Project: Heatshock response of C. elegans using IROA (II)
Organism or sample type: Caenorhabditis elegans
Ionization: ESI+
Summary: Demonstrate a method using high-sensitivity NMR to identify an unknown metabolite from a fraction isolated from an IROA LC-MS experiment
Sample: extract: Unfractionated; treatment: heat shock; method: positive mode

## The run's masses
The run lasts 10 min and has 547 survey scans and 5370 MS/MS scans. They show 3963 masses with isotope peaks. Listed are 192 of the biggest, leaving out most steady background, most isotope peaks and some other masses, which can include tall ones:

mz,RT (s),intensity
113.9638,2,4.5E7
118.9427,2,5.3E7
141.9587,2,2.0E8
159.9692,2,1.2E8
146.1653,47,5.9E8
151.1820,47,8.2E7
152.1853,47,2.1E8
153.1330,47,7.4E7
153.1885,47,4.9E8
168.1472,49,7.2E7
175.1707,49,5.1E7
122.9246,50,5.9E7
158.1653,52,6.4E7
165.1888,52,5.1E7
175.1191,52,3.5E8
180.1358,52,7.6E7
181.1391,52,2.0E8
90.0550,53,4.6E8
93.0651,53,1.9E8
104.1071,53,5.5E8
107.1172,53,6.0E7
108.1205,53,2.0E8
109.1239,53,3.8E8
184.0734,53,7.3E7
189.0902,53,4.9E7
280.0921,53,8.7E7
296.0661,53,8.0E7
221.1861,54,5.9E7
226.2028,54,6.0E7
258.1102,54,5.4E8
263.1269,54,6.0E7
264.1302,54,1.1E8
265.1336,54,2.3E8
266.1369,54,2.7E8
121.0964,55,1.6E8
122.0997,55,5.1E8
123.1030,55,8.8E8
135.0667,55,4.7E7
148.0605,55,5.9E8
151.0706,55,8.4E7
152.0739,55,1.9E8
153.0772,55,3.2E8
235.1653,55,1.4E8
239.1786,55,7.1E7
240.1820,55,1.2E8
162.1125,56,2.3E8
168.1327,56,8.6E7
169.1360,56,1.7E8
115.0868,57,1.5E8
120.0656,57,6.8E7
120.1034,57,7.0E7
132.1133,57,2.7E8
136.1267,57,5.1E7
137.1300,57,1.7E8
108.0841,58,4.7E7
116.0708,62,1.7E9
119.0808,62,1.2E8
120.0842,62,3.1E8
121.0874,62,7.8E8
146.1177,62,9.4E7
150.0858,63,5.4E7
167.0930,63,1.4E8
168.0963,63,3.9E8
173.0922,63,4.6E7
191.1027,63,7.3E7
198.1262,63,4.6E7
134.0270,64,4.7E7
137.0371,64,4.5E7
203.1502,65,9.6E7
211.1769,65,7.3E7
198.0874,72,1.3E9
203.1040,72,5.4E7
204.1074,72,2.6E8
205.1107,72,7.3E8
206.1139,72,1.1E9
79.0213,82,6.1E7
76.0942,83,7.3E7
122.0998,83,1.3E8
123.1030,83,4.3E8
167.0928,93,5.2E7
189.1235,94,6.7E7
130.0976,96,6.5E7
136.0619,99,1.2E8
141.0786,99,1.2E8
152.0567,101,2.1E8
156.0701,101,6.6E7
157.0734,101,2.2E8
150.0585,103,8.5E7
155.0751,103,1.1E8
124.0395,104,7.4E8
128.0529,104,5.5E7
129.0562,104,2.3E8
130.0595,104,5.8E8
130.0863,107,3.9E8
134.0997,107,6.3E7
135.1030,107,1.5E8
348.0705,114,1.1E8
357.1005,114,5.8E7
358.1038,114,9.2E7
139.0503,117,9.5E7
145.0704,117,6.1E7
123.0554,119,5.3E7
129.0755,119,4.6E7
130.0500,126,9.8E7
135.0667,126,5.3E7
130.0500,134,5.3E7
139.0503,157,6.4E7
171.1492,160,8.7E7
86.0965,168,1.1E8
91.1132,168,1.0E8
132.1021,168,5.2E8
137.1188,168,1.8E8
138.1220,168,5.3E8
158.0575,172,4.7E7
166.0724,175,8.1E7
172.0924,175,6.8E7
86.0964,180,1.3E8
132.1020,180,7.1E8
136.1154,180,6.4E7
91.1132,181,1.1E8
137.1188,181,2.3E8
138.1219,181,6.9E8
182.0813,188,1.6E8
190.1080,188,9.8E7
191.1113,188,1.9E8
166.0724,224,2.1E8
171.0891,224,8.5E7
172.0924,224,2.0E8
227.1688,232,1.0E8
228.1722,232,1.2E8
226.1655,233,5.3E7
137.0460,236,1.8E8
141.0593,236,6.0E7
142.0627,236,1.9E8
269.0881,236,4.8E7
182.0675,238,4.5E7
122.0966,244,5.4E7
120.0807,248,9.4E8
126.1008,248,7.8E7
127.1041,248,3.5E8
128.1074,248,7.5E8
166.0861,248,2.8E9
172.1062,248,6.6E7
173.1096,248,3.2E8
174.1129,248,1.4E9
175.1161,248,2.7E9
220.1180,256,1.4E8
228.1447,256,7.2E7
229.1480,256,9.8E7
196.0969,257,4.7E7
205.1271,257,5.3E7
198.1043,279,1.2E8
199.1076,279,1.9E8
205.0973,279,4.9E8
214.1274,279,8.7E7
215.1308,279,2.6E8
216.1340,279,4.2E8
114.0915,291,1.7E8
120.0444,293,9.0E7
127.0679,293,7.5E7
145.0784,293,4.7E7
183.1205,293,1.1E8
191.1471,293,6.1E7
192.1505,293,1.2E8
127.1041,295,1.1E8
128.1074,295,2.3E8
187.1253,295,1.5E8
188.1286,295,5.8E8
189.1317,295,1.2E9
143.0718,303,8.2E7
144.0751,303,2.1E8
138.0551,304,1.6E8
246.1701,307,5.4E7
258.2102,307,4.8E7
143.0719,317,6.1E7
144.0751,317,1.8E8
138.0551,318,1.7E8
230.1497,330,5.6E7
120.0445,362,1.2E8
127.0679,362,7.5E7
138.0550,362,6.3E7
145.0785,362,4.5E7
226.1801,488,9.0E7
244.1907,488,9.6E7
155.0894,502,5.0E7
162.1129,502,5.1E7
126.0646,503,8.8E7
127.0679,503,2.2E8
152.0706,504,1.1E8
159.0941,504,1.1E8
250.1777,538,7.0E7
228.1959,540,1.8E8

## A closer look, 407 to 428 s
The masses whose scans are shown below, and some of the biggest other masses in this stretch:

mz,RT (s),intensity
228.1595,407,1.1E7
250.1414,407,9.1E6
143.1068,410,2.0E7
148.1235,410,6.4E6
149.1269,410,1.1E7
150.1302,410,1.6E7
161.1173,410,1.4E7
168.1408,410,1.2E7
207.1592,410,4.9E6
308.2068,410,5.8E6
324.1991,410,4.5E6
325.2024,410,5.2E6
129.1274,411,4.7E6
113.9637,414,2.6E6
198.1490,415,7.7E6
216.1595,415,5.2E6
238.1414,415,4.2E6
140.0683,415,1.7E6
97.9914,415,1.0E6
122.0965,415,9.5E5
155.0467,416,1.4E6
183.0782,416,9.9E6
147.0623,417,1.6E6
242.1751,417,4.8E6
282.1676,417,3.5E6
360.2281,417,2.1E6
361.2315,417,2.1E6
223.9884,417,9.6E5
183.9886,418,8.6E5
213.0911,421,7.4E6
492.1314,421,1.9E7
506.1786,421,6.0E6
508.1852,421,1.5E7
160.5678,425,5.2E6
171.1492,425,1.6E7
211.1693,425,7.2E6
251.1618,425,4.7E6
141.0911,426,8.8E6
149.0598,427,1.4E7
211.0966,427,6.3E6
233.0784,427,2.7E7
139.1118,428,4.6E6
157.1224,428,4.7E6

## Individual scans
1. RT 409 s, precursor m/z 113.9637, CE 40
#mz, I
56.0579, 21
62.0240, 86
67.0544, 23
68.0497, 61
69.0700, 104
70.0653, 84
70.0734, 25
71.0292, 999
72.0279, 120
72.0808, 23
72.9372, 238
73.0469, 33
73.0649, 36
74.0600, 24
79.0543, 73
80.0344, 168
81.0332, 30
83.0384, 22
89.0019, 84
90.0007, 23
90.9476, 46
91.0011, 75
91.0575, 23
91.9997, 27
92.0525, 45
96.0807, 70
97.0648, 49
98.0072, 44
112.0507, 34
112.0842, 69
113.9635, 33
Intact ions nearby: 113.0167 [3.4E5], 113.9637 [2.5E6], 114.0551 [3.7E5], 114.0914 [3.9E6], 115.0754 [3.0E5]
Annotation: Formula: undetermined. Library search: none. The spectrum may be mixed.

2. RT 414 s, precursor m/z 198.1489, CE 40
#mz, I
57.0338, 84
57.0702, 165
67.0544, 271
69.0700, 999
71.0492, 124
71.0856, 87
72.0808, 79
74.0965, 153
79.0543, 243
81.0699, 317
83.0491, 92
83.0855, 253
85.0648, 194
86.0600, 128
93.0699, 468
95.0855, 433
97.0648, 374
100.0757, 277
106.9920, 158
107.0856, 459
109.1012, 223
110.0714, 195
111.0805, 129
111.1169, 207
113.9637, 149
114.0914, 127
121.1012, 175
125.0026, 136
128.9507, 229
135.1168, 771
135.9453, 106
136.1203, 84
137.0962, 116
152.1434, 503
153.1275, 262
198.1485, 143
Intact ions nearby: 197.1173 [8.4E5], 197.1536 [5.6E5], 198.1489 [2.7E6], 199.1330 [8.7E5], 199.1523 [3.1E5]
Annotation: The ion is C11H20NO2+.
Assigned peaks:
57.0338: C3H5O+
57.0702: C4H9+
67.0544: C5H7+
69.0700: C5H9+
71.0492: C4H7O+
71.0856: C5H11+
72.0808: C4H10N+
74.0965: C4H12N+
79.0543: C6H7+
81.0699: C6H9+
83.0491: C5H7O+
83.0855: C6H11+
85.0648: C5H9O+
86.0600: C4H8NO+
93.0699: C7H9+
95.0855: C7H11+
97.0648: C6H9O+
100.0757: C5H10NO+ loss of C6H10O
107.0856: C8H11+ loss of C3H9NO2
109.1012: C8H13+ loss of C3H7NO2
111.0805: C7H11O+ loss of C4H9NO
111.1169: C8H15+ loss of C3H5NO2
114.0914: C6H12NO+ loss of C5H8O
121.1012: C9H13+ loss of C2H7NO2
135.1168: C10H15+ loss of CH5NO2
137.0962: C9H13O+ loss of C2H7NO
152.1434: C10H18N+ loss of CH2O2
153.1275: C10H17O+ loss of CH3NO
198.1485: precursor

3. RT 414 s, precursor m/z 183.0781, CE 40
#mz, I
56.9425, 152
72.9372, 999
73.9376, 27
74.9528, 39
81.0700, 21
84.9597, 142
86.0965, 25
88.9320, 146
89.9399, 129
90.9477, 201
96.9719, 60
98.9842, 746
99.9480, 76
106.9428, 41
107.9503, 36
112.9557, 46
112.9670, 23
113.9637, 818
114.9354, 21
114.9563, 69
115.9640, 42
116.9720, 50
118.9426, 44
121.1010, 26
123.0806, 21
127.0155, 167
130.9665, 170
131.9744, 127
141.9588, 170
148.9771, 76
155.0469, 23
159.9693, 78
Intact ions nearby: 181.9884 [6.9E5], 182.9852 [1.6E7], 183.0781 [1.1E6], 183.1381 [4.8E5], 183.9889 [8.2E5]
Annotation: The ion is C6H16O4P+. Much of the strong signal is not assigned to this ion. The spectrum may be mixed.

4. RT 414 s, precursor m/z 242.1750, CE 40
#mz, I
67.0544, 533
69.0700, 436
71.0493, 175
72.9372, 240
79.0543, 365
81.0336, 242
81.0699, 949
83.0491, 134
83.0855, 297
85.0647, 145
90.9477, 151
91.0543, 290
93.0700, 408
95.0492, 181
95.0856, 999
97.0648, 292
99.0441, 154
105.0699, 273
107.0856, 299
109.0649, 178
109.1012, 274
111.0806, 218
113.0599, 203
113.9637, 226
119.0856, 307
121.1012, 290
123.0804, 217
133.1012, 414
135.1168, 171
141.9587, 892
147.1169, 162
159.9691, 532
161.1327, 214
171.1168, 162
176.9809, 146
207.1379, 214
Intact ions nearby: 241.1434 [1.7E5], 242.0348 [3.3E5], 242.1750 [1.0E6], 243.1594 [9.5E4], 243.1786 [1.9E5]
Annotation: Likely formula C13H20O3 ([M+NH4]+, ion C13H24NO3+).
Assigned peaks:
67.0544: C5H7+
69.0700: C5H9+
71.0493: C4H7O+
79.0543: C6H7+
81.0336: C5H5O+
81.0699: C6H9+
83.0491: C5H7O+
83.0855: C6H11+
85.0647: C5H9O+
91.0543: C7H7+
93.0700: C7H9+
95.0492: C6H7O+
95.0856: C7H11+
97.0648: C6H9O+
99.0441: C5H7O2+
105.0699: C8H9+
107.0856: C8H11+
109.0649: C7H9O+
109.1012: C8H13+
111.0806: C7H11O+
113.0599: C6H9O2+
119.0856: C9H11+
121.1012: C9H13+
123.0804: C8H11O+
133.1012: C10H13+
135.1168: C10H15+
147.1169: C11H15+
161.1327: C12H17+
171.1168: C13H15+
207.1379: C13H19O2+ loss of H2O + NH3

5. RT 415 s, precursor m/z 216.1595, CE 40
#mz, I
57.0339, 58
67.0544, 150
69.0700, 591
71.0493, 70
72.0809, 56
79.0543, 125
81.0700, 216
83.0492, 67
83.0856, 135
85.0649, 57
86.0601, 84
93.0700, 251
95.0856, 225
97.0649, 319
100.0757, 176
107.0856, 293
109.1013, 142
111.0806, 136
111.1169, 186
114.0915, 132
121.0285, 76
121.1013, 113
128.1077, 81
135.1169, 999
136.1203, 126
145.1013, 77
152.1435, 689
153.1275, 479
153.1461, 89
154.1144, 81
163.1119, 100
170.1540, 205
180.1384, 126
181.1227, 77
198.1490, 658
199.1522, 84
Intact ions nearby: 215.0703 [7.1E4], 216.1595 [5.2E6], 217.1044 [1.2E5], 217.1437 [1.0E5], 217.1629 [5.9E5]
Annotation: Likely formula C11H21NO3 ([M+H]+, ion C11H22NO3+). Likely class: Fatty Acyls.
Ranked candidates for C11H21NO3 [M+H]+:
0.18 11-amino-11-oxoundecanoic acid, NC(=O)CCCCCCCCCC(=O)O (in silico)
0.82 not listed
Assigned peaks:
57.0339: C3H5O+
67.0544: C5H7+
69.0700: C5H9+
71.0493: C4H7O+
72.0809: C4H10N+
79.0543: C6H7+
81.0700: C6H9+
83.0492: C5H7O+
83.0856: C6H11+
85.0649: C5H9O+
86.0601: C4H8NO+
93.0700: C7H9+
95.0856: C7H11+
97.0649: C6H9O+
100.0757: C5H10NO+
107.0856: C8H11+
109.1013: C8H13+
111.0806: C7H11O+
111.1169: C8H15+
114.0915: C6H12NO+
121.1013: C9H13+
128.1077: C7H14NO+ loss of C4H8O2
135.1169: C10H15+
145.1013: C11H13+
152.1435: C10H18N+ loss of CH2O2 + H2O
153.1275: C10H17O+ loss of CH5NO2
163.1119: C11H15O+ loss of 2 H2O + NH3
170.1540: C10H20NO+ loss of CH2O2
180.1384: C11H18NO+ loss of 2 H2O
181.1227: C11H17O2+ loss of H2O + NH3
198.1490: C11H20NO2+ loss of H2O

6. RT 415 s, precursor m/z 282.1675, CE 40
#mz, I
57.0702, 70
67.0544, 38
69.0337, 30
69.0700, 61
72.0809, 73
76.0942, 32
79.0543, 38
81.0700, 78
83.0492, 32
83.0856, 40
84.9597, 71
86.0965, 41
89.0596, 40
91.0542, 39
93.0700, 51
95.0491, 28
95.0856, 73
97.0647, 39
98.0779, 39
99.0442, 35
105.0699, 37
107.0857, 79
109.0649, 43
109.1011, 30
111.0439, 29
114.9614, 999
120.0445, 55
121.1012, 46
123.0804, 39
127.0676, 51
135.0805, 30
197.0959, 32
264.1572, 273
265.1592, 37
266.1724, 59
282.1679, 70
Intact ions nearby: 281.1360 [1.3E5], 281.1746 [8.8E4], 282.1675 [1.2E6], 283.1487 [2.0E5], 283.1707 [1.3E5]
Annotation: The ion is C13H25NNaO4+. Another ion of the same compound would help confirm this. Much of the strong signal is not assigned to this ion.

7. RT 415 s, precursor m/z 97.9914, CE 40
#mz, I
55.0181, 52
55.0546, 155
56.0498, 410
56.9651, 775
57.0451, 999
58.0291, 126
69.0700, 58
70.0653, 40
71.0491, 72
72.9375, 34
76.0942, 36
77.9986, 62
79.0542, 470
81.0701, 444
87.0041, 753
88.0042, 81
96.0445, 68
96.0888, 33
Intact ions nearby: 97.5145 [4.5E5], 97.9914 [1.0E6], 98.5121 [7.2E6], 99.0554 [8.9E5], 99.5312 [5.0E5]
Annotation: Formula: undetermined. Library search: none. The spectrum may be mixed.

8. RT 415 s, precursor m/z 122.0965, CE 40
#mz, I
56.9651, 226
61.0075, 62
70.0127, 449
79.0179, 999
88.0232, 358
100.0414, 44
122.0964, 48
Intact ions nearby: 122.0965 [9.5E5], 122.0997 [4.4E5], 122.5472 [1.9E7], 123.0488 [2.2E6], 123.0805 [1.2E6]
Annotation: Tentative composition C8H12N+. The call may need more than this one scan. Much of the strong signal is not assigned to this ion. The spectrum may be mixed.

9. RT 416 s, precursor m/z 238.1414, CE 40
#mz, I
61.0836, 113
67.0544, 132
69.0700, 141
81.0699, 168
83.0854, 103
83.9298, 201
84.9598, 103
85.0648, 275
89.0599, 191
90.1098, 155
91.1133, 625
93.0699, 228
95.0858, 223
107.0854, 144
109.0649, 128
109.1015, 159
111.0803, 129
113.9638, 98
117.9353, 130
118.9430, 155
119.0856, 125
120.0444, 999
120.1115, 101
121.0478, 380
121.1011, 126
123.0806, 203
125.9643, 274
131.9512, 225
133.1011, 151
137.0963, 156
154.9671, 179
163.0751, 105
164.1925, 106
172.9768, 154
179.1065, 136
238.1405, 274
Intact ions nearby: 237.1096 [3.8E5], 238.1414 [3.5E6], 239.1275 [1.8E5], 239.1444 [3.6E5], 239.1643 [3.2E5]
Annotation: Elutes with scan 5, and the two masses fit one molecule, C11H21NO3, as [M+H]+ there and [M+Na]+ here. That would make the ion C11H21NNaO3+.

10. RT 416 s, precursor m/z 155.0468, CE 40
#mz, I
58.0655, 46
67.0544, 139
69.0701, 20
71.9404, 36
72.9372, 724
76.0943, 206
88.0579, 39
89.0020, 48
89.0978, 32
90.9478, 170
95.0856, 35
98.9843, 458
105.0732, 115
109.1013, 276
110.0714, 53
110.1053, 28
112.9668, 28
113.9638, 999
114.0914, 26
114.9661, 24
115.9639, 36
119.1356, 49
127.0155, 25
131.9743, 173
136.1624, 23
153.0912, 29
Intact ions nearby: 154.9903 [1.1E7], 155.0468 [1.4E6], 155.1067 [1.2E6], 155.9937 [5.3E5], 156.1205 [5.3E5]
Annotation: Tentative composition C4H12O4P+. May be an in-source fragment. Much of the strong signal is not assigned to this ion. The spectrum may be mixed.

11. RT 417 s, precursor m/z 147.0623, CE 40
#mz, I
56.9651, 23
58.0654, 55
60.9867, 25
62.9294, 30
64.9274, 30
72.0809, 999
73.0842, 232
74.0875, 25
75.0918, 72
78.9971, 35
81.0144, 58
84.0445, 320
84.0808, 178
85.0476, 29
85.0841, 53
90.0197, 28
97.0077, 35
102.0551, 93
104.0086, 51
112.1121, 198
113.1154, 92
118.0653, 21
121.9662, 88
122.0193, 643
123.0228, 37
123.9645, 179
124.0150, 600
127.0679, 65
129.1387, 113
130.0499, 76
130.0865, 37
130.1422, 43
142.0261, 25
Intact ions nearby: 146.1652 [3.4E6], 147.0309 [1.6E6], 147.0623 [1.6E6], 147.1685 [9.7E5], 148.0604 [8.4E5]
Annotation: Small ions: 102.0551 C4H8NO2+. Formula: undetermined. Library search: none. The spectrum may be mixed.

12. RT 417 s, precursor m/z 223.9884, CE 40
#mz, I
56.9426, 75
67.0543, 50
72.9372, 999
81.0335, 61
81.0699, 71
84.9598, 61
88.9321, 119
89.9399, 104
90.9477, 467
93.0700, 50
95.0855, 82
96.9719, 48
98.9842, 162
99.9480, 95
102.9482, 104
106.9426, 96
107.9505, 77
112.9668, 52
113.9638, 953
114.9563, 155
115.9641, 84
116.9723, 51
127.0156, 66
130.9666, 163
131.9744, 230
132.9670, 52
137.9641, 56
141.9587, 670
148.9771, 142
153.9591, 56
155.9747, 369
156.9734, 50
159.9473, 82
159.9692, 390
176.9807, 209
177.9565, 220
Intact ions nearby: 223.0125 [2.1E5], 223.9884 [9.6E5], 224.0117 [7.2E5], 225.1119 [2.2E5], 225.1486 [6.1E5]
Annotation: Reads as inorganic or metal-containing ion. The spectrum may be mixed.

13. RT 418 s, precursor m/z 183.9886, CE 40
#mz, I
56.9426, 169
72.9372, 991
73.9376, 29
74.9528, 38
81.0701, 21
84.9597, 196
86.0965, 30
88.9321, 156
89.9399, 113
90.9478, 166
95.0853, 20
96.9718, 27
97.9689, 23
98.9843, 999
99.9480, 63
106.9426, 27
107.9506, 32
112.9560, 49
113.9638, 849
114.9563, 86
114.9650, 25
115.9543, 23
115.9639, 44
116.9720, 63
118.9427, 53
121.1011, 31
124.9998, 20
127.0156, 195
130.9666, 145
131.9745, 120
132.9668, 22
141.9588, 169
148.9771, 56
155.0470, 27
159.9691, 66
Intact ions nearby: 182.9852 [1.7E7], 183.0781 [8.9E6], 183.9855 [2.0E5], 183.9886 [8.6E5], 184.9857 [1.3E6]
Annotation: Reads as inorganic or metal-containing ion. The spectrum may be mixed.

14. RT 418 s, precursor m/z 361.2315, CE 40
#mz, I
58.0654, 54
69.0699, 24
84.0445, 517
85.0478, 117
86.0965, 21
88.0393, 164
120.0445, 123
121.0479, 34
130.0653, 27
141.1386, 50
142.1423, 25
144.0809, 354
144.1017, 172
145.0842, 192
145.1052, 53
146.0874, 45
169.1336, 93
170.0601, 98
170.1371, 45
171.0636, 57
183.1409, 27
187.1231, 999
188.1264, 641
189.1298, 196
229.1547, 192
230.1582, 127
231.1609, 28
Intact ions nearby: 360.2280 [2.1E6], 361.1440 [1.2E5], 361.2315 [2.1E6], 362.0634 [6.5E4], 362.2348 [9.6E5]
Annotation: Small ions: 169.1336 C9H17N2O+, 144.1017 C7H14NO2+, 144.0809 C10H10N+, 141.1386 C8H17N2+, 88.0393 C3H6NO2+, 84.0445 C4H6NO+, 58.0654 C3H8N+. Formula: undetermined. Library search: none.

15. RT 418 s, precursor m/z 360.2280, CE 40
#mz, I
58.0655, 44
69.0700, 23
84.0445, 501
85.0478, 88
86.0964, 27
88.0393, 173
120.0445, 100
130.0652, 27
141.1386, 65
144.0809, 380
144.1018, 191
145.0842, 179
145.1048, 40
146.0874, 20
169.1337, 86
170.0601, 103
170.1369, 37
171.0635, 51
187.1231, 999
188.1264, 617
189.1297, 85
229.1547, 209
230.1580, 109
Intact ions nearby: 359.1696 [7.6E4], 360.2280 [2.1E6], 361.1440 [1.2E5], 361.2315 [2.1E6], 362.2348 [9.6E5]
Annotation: Small ions: 169.1337 C9H17N2O+, 144.1018 C7H14NO2+, 144.0809 C10H10N+, 141.1386 C8H17N2+, 88.0393 C3H6NO2+, 84.0445 C4H6NO+. Formula: undetermined. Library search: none.

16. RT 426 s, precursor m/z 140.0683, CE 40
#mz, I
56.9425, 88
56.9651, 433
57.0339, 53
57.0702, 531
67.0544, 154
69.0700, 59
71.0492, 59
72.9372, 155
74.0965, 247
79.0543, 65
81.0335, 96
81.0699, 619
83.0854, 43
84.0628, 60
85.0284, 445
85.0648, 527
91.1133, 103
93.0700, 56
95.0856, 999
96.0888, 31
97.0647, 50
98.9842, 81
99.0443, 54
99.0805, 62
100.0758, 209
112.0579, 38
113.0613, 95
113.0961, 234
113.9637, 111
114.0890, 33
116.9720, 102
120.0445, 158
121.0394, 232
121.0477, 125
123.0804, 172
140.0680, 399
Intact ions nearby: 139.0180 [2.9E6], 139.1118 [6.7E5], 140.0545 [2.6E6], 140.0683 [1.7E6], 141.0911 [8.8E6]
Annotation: The ion is C5H11NNaO2+. Another ion of the same compound would help confirm this. Much of the strong signal is not assigned to this ion. The spectrum may be mixed.

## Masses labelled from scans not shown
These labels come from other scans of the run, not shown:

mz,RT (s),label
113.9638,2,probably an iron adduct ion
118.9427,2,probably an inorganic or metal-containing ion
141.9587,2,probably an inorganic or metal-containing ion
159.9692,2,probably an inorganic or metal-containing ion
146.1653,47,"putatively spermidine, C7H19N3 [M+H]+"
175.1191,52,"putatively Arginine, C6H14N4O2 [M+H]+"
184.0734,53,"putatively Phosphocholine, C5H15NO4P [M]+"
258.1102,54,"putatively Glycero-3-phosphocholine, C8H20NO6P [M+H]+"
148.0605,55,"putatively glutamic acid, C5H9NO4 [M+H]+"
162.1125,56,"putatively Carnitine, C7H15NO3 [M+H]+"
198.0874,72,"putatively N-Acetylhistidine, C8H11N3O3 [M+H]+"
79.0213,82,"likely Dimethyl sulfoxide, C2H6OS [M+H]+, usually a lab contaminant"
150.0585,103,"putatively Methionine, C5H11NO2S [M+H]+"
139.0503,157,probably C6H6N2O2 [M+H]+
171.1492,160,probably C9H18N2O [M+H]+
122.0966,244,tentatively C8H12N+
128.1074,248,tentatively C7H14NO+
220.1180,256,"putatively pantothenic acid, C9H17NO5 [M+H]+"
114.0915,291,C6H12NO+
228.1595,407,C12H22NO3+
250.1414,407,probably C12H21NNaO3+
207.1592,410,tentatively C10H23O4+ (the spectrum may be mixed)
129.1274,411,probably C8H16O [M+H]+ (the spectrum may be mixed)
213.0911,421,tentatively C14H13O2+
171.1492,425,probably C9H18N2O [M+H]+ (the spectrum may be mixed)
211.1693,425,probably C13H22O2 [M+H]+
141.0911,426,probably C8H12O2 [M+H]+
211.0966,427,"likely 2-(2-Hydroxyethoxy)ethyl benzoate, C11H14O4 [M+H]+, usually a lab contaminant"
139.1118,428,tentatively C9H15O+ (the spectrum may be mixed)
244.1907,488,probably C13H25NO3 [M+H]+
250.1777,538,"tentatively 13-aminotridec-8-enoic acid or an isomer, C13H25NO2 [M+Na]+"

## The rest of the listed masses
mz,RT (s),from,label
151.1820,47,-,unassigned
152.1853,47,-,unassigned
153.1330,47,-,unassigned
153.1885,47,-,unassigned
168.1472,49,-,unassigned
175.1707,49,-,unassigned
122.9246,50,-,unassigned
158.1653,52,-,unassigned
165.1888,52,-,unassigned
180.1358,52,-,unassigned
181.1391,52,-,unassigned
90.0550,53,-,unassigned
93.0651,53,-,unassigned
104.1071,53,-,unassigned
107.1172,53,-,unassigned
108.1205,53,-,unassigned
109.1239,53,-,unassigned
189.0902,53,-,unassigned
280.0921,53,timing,probably [M+Na]+ of the molecule that gives 258.1102 (putatively Glycero-3-phosphocholine)
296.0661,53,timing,probably [M+K]+ of the molecule that gives 258.1102 (putatively Glycero-3-phosphocholine)
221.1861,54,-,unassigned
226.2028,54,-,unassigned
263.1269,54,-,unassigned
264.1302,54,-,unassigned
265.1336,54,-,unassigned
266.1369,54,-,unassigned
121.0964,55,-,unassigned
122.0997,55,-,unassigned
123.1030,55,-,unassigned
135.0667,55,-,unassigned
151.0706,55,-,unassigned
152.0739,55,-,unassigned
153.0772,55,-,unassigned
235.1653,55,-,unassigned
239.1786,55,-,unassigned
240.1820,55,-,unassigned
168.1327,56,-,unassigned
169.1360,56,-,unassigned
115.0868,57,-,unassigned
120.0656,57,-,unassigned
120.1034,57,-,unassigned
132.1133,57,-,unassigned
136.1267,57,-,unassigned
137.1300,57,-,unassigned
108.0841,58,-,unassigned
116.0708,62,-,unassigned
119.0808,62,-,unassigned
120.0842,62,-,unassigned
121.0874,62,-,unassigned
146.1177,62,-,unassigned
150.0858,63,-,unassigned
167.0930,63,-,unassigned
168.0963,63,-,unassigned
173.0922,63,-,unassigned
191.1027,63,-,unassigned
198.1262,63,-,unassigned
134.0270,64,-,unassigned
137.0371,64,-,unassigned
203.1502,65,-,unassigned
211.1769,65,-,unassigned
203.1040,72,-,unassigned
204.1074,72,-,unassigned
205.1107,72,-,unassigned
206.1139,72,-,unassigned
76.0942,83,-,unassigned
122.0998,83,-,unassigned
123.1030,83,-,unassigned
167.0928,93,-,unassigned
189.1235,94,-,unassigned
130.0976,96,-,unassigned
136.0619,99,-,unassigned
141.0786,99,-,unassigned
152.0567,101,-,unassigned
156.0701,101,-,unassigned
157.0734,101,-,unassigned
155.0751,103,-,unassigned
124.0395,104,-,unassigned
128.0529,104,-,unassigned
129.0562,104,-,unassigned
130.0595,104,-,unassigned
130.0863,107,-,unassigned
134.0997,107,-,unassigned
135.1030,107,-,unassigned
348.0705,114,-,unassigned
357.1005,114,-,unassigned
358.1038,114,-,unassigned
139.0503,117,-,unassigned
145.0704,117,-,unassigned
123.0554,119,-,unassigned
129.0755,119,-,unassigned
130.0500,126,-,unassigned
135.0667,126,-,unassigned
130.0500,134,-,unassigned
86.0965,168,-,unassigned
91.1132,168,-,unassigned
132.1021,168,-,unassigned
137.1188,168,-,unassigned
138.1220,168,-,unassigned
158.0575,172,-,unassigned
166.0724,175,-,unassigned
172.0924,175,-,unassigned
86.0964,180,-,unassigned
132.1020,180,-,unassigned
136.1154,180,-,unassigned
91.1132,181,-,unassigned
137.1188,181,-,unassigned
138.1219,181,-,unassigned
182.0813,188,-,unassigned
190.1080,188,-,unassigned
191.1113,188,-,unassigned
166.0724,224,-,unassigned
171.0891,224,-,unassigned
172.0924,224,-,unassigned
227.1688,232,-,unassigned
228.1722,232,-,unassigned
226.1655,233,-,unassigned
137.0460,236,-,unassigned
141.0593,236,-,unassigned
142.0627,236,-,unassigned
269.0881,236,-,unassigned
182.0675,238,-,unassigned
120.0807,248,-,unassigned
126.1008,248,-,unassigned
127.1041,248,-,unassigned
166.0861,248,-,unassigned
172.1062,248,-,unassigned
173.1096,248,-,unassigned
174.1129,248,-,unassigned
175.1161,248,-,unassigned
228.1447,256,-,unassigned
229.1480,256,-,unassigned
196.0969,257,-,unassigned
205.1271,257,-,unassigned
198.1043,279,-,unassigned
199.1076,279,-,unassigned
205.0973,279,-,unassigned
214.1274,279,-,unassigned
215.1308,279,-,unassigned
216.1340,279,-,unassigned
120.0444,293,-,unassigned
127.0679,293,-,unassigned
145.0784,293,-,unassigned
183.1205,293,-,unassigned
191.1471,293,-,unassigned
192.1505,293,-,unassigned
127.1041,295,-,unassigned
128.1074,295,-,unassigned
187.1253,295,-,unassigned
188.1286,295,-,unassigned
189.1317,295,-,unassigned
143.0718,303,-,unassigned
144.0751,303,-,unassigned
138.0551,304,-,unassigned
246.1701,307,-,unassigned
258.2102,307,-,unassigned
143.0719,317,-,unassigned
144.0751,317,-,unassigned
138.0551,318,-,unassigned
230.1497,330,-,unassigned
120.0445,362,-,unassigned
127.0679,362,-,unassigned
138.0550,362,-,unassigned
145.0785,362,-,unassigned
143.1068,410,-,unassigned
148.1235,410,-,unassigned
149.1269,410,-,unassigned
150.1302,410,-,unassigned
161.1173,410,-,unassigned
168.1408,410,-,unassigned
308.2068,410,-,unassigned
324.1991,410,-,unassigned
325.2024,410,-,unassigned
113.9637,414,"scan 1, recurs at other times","unassigned (perhaps background, or a peak's tail)"
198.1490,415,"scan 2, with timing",probably [M+H-H2O]+ of the molecule that gives 216.1595 (C11H21NO3)
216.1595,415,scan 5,probably C11H21NO3 [M+H]+
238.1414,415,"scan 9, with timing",probably [M+Na]+ of the molecule that gives 216.1595 (C11H21NO3)
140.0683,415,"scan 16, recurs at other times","probably C5H11NNaO2+ (the spectrum may be mixed) (perhaps background, or a peak's tail)"
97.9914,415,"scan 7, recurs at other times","unassigned (perhaps background, or a peak's tail)"
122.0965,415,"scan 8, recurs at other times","tentatively C8H12N+ (the spectrum may be mixed) (perhaps background, or a peak's tail)"
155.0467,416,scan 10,tentatively C4H12O4P+ (the spectrum may be mixed)
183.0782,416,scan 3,probably C6H16O4P+ (the spectrum may be mixed)
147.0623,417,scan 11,unassigned
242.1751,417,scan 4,probably C13H20O3 [M+NH4]+
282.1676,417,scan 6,probably C13H25NNaO4+ (the spectrum may be mixed)
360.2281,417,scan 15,unassigned
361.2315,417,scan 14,unassigned
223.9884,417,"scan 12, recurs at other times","probably an inorganic or metal-containing ion (perhaps background, or a peak's tail)"
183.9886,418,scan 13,probably an inorganic or metal-containing ion
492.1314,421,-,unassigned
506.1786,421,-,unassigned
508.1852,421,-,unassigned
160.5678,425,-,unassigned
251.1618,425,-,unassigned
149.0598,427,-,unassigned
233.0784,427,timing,"probably [M+Na]+ of the molecule that gives 211.0966 (likely 2-(2-Hydroxyethoxy)ethyl benzoate), usually a lab contaminant"
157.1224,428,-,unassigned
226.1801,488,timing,probably [M+H-H2O]+ of the molecule that gives 244.1907 (C13H25NO3)
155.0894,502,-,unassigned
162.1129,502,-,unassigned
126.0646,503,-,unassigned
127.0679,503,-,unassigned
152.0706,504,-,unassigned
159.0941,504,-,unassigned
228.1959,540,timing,probably [M+H]+ of the molecule that gives 250.1777 (tentatively 13-aminotridec-8-enoic acid or an isomer)

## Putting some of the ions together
- At 54 s, 3 masses probably come from one molecule, putatively Glycero-3-phosphocholine (C8H20NO6P): 258.1102 [M+H]+, 280.0921 [M+Na]+ and 296.0661 [M+K]+.
- At 415 s, 3 masses probably come from one molecule, C11H21NO3: 216.1595 [M+H]+, 238.1414 [M+Na]+ and 198.1490 [M+H-H2O]+.
- At 427 s, 2 masses probably come from one molecule, likely 2-(2-Hydroxyethoxy)ethyl benzoate (C11H14O4), usually a lab contaminant: 211.0966 [M+H]+ and 233.0784 [M+Na]+.
- At 488 s, 2 masses probably come from one molecule, C13H25NO3: 244.1907 [M+H]+ and 226.1801 [M+H-H2O]+.
- At 538 s, 2 masses probably come from one molecule, tentatively 13-aminotridec-8-enoic acid or an isomer (C13H25NO2): 250.1777 [M+Na]+ and 228.1959 [M+H]+.